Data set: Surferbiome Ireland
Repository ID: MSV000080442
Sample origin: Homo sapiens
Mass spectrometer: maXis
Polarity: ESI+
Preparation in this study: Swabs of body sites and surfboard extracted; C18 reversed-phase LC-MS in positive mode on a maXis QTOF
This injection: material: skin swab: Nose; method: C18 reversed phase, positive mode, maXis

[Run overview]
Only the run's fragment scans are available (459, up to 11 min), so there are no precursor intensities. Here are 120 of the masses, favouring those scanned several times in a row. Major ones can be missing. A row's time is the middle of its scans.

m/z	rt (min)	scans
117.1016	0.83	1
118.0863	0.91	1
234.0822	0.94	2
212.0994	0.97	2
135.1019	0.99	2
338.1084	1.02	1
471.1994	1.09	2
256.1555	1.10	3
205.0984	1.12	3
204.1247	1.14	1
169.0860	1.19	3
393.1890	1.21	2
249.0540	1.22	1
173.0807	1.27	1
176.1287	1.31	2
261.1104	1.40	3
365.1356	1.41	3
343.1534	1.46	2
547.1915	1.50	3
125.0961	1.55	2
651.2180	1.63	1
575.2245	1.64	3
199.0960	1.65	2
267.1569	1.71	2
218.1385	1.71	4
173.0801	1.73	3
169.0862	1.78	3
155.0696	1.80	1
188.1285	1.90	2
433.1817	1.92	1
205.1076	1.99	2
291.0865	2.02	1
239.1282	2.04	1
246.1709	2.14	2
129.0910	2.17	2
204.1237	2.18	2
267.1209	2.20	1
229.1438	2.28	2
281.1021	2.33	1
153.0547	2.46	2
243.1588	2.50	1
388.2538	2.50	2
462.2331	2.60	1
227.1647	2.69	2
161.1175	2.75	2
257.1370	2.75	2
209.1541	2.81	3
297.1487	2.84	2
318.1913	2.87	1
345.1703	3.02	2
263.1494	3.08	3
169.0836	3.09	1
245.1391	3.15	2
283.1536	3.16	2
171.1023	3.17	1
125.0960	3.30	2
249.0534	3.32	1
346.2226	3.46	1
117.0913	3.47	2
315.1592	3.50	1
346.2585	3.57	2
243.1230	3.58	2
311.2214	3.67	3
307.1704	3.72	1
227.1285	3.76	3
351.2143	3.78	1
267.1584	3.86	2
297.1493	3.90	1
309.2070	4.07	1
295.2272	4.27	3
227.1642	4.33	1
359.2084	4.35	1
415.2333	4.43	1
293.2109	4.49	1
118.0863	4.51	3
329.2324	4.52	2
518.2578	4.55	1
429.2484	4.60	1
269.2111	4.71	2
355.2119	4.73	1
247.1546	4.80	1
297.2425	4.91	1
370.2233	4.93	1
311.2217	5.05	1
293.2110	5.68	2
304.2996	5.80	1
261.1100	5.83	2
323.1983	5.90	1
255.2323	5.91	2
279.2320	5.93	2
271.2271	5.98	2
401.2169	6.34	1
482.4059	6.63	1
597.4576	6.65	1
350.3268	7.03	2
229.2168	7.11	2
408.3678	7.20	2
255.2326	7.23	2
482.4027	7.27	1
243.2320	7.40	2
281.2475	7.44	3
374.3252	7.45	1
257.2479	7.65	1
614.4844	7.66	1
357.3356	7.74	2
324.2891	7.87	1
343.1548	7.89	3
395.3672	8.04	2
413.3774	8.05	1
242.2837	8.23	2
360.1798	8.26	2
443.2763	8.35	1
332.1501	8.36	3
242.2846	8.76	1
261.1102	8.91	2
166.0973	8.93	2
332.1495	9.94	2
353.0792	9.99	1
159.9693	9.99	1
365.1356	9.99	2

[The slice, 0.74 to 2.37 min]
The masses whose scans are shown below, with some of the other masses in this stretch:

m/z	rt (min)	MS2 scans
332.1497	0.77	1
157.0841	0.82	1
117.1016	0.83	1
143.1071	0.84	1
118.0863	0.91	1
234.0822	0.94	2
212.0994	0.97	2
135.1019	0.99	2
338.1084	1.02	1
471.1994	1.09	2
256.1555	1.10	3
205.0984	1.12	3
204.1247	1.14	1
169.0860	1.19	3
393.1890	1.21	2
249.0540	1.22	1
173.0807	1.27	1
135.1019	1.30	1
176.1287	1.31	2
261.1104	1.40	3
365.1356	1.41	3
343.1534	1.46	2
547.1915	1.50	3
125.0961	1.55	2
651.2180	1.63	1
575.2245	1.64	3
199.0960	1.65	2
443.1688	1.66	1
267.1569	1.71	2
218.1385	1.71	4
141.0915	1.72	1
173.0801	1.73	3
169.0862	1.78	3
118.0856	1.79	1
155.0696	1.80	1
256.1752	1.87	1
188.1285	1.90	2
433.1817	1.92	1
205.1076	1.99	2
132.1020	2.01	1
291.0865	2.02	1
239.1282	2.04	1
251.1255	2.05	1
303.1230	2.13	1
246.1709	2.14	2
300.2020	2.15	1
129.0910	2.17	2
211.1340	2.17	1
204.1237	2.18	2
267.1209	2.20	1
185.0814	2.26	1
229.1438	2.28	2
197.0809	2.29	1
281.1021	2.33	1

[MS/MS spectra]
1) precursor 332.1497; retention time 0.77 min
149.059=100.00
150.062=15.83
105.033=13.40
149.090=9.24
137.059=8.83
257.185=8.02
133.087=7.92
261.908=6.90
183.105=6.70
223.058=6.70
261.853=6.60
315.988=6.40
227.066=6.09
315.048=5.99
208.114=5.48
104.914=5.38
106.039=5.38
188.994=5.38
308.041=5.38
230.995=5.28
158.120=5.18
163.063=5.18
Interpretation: Ion formula C18H22NO5+; adduct and structure open.
Fragment ions:
  105.033 = C7H5O+
  137.059 = C8H9O2+
  149.059 = C9H9O2+

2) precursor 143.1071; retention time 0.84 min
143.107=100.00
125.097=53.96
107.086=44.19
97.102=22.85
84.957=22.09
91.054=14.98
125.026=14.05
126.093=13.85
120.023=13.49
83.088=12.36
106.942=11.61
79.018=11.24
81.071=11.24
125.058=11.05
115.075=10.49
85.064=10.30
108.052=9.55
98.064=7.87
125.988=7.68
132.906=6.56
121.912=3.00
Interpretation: Ion formula C8H15O2+; adduct and structure open.
Fragment ions:
  81.071 = C6H9+ loss of C2H6O2
  91.054 = C7H7+
  97.102 = C7H13+ loss of CH2O2
  107.086 = C8H11+ loss of 2 H2O
  115.075 = C6H11O2+ loss of C2H4
  125.097 = C8H13O+ loss of H2O
  143.107 = C8H15O2+ (precursor)
Chance of each structure for C8H14O2 [M+H]+:
  4,6-dimethyloxepan-2-one, CC1COC(=O)CC(C)C1: 0.14
  CCCC1CCCC(=O)O1: 0.13
  6,7-dimethyloxepan-2-one, CC1CCCC(=O)OC1C: 0.06
  gamma-Octanolactone, CCCCC1CCC(=O)O1: 0.05
  something else: 0.62

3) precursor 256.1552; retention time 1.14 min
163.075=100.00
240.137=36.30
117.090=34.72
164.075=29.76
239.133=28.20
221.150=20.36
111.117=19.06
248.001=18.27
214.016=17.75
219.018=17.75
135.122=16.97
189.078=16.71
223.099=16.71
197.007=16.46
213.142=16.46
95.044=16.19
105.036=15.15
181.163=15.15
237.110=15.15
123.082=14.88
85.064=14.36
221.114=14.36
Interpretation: Ion formula probably C13H22NO4+. Some main peaks are unassigned, so the spectrum may be mixed.

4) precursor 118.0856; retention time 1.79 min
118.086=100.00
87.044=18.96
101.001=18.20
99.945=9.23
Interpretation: Ion formula probably C5H12NO2+. A better scan would help confirm this.

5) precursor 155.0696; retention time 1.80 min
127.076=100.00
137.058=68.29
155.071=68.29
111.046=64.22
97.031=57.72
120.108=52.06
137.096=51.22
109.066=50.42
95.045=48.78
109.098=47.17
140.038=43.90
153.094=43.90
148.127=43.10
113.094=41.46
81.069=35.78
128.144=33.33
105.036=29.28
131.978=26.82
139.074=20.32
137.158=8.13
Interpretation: Ion formula C8H11O3+; adduct and structure open. A better scan would help confirm this. Some main peaks are unassigned, so the spectrum may be mixed.

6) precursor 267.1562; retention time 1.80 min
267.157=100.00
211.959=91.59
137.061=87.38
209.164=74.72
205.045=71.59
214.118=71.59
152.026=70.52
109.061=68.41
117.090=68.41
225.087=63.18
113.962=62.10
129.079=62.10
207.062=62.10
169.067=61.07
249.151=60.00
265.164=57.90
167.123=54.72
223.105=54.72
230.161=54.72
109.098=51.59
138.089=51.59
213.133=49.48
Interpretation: Ion formula probably C13H24NaO4+. A better scan would help confirm this. Some main peaks are unassigned, so the spectrum may be mixed.

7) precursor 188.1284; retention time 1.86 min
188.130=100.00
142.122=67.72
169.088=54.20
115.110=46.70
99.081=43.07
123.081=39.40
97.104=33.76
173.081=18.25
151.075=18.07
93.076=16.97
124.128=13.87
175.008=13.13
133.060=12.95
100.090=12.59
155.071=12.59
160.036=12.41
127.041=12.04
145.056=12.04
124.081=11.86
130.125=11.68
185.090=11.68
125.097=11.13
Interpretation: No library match. No formula scored well. Neutral losses: CH2O2 to 142.122. Fragments with one fitting formula: 99.081 C6H11O+.

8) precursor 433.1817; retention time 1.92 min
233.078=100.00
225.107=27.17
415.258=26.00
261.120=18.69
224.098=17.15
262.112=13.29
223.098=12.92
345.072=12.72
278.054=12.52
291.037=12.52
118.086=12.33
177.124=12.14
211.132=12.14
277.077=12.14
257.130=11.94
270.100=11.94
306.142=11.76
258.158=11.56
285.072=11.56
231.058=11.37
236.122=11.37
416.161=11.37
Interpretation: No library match. No formula scored well. Fragments with one fitting formula: 118.086 C5H12NO2+.

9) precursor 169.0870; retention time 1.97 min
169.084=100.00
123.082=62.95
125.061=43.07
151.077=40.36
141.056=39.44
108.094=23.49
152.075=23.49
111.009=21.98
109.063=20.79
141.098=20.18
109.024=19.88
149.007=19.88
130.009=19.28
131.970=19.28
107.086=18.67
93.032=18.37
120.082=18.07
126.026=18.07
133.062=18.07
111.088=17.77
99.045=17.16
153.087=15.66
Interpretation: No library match. No formula scored well. Neutral losses: H2O to 151.077, C2H4 to 141.056, CH2O2 to 123.082. Fragments with one fitting formula: 125.061 C7H9O2+, 120.082 C8H10N+, 111.009 C5H3O3+, 107.086 C8H11+, 99.045 C5H7O2+. Commonly read as 120.082 (phenylalanine immonium), though other structures fit.

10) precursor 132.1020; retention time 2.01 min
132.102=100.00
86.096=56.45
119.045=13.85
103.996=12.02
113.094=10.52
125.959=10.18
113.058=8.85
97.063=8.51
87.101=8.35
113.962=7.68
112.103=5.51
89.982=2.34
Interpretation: Likely formula C6H13NO2 ([M+H]+, ion C6H14NO2+).

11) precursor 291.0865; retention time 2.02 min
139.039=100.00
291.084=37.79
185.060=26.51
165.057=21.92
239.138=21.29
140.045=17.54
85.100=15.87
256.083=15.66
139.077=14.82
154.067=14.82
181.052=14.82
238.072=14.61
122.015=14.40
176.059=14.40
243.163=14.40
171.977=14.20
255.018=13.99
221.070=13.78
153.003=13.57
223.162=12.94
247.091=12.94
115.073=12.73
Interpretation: Likely formula C15H14O6 ([M+H]+, ion C15H15O6+). Some main peaks are unassigned, so the spectrum may be mixed.

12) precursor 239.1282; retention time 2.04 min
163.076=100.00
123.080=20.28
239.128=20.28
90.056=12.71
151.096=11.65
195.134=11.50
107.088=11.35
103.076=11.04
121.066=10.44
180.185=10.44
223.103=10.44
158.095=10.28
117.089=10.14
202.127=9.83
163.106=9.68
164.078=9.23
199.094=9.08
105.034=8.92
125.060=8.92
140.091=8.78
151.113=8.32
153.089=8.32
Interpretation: Likely formula C13H18O4 ([M+H]+, ion C13H19O4+).
Fragment ions:
  103.076 = C5H11O2+
  105.034 = C7H5O+
  123.080 = C8H11O+
  125.060 = C7H9O2+
  151.096 = C6H15O4+ loss of C7H4
  163.076 = C10H11O2+ loss of C3H8O2
  239.128 = C13H19O4+ (precursor)
Chance of each structure for C13H18O4 [M+H]+:
  1-(2-hydroxypropoxy)propan-2-yl benzoate, CC(O)COCC(C)OC(=O)c1ccccc1: 0.13
  1-(1-hydroxypropan-2-yloxy)propan-2-yl benzoate, CC(CO)OCC(C)OC(=O)c1ccccc1: 0.07
  something else: 0.80

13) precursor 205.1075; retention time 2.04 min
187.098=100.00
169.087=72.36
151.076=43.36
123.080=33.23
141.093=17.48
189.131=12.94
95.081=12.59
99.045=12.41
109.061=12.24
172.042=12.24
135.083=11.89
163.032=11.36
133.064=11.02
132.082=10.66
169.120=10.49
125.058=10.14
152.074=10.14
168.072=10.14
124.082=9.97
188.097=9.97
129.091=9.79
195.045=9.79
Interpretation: Ion formula C9H17O5+; adduct and structure open.

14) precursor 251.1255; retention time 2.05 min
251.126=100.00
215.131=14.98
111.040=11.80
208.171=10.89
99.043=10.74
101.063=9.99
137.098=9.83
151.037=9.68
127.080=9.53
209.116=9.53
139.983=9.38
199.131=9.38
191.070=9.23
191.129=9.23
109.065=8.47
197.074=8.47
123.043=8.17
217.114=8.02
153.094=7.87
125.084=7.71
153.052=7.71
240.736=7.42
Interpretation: Ion formula C12H20NaO4+; adduct and structure open. Another ion of the same compound would help confirm this.

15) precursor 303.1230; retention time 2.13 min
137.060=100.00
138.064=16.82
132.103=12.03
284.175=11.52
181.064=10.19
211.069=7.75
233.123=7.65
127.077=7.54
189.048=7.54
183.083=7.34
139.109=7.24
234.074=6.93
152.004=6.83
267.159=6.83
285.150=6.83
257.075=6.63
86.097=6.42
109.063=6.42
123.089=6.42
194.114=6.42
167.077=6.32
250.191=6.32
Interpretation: Ion formula C17H19O5+; adduct and structure open.
Fragment ions:
  137.060 = C8H9O2+
  181.064 = C13H9O+

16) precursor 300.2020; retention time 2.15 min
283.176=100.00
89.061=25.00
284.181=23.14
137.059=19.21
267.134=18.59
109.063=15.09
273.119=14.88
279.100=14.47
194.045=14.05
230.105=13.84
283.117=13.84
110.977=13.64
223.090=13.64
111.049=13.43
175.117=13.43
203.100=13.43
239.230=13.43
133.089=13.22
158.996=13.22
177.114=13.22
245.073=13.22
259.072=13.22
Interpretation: Ion formula C12H30NO7+; adduct and structure open. A better scan would help confirm this. Some main peaks are unassigned, so the spectrum may be mixed.

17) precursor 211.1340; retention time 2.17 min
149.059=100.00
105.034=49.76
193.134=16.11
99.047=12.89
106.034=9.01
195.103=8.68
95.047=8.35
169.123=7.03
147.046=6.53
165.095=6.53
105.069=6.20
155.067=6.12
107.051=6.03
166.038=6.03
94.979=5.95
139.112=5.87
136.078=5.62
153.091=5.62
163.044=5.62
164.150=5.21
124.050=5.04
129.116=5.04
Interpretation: Ion formula probably C12H19O3+.
Fragment ions:
  105.034 = C7H5O+
  105.069 = C8H9+
  139.112 = C9H15O+ loss of C3H4O2
  149.059 = C9H9O2+
  153.091 = C9H13O2+ loss of C3H6O
  169.123 = C10H17O2+ loss of C2H2O
  195.103 = C11H15O3+ loss of CH4

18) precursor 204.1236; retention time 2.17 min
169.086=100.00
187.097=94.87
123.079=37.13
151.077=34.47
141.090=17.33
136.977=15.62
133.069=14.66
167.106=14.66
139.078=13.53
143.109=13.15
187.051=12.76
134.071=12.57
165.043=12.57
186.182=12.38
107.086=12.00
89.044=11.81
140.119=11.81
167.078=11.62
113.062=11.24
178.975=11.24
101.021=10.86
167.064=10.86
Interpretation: Ion formula C9H18NO4+; adduct and structure open.

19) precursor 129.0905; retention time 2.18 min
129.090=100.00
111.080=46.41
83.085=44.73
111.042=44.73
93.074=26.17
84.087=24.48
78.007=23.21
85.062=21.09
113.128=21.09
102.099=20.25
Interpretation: Ion formula C7H13O2+; adduct and structure open. A better scan would help confirm this.

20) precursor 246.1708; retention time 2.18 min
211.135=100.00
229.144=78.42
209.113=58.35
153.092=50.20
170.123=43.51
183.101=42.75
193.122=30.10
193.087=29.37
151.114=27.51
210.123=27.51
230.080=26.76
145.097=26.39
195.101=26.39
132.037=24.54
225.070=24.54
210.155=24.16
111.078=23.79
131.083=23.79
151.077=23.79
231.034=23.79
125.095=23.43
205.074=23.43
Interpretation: Ion formula C12H24NO4+; adduct and structure open. Some main peaks are unassigned, so the spectrum may be mixed.

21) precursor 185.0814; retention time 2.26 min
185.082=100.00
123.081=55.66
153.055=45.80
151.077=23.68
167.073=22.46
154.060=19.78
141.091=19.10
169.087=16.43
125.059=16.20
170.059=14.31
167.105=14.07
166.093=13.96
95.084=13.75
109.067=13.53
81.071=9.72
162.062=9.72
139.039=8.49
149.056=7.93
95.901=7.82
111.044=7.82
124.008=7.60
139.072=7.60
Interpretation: Likely formula C9H12O4 ([M+H]+, ion C9H13O4+).

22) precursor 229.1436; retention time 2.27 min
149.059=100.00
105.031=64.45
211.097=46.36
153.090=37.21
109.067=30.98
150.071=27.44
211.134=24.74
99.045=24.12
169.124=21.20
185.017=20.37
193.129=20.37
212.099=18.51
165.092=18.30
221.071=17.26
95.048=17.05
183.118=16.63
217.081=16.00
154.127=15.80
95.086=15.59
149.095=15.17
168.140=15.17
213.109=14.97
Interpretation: Ion formula probably C12H21O4+. Some main peaks are unassigned, so the spectrum may be mixed.

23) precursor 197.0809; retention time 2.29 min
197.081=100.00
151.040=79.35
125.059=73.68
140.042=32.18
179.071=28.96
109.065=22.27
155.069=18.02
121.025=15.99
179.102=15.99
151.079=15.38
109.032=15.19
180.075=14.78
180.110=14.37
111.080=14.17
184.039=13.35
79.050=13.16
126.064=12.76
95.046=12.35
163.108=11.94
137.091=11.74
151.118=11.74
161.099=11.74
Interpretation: Likely formula C10H12O4 ([M+H]+, ion C10H13O4+).

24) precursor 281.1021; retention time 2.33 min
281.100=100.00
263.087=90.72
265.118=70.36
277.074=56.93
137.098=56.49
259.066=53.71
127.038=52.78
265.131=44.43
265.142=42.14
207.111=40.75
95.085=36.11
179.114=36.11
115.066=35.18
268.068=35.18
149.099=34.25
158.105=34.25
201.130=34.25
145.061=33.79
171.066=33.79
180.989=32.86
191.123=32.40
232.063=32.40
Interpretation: Ion formula probably C14H17O6+. A better scan would help confirm this. Some main peaks are unassigned, so the spectrum may be mixed.

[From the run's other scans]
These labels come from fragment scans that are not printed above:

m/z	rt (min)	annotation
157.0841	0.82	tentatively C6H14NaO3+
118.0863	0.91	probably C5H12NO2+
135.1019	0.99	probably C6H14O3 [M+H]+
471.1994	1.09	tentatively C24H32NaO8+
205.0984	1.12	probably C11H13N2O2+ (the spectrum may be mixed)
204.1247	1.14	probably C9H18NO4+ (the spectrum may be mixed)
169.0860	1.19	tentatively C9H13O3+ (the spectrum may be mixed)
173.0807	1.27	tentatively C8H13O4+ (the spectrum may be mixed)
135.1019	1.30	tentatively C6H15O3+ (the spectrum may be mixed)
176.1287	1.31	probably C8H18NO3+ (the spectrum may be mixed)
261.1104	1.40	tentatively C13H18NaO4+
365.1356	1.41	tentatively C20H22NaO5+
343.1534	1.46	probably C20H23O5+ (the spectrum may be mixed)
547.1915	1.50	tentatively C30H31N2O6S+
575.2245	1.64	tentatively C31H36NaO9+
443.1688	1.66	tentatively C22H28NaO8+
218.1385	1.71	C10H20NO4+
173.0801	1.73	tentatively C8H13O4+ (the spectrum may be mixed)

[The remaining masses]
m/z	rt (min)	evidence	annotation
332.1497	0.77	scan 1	C18H22NO5+
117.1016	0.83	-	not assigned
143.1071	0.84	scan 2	C8H15O2+
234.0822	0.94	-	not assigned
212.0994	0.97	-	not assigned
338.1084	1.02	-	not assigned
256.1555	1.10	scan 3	tentatively C13H22NO4+ (the spectrum may be mixed)
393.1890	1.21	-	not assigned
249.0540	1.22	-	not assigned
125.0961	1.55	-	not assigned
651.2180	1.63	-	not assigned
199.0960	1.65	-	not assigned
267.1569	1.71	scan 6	tentatively C13H24NaO4+ (the spectrum may be mixed)
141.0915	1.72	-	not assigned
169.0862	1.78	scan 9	not assigned
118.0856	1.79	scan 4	tentatively C5H12NO2+
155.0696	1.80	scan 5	probably C8H11O3+ (the spectrum may be mixed)
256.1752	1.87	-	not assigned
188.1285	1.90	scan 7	not assigned
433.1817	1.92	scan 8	not assigned
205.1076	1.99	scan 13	probably C9H17O5+
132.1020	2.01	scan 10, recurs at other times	probably C6H13NO2 [M+H]+ (perhaps background, or a peak's tail)
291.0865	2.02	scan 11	probably C15H14O6 [M+H]+ (the spectrum may be mixed)
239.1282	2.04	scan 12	probably C13H18O4 [M+H]+
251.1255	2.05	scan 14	probably C12H20NaO4+
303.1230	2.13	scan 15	C17H19O5+
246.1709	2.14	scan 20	probably C12H24NO4+ (the spectrum may be mixed)
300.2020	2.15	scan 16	probably C12H30NO7+ (the spectrum may be mixed)
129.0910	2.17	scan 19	probably C7H13O2+
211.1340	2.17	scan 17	tentatively C12H19O3+
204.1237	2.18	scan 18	probably C9H18NO4+
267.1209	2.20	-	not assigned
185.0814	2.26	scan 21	probably C9H12O4 [M+H]+
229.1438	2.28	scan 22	tentatively C12H21O4+ (the spectrum may be mixed)
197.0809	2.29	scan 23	probably C10H12O4 [M+H]+
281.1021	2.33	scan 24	tentatively C14H17O6+ (the spectrum may be mixed)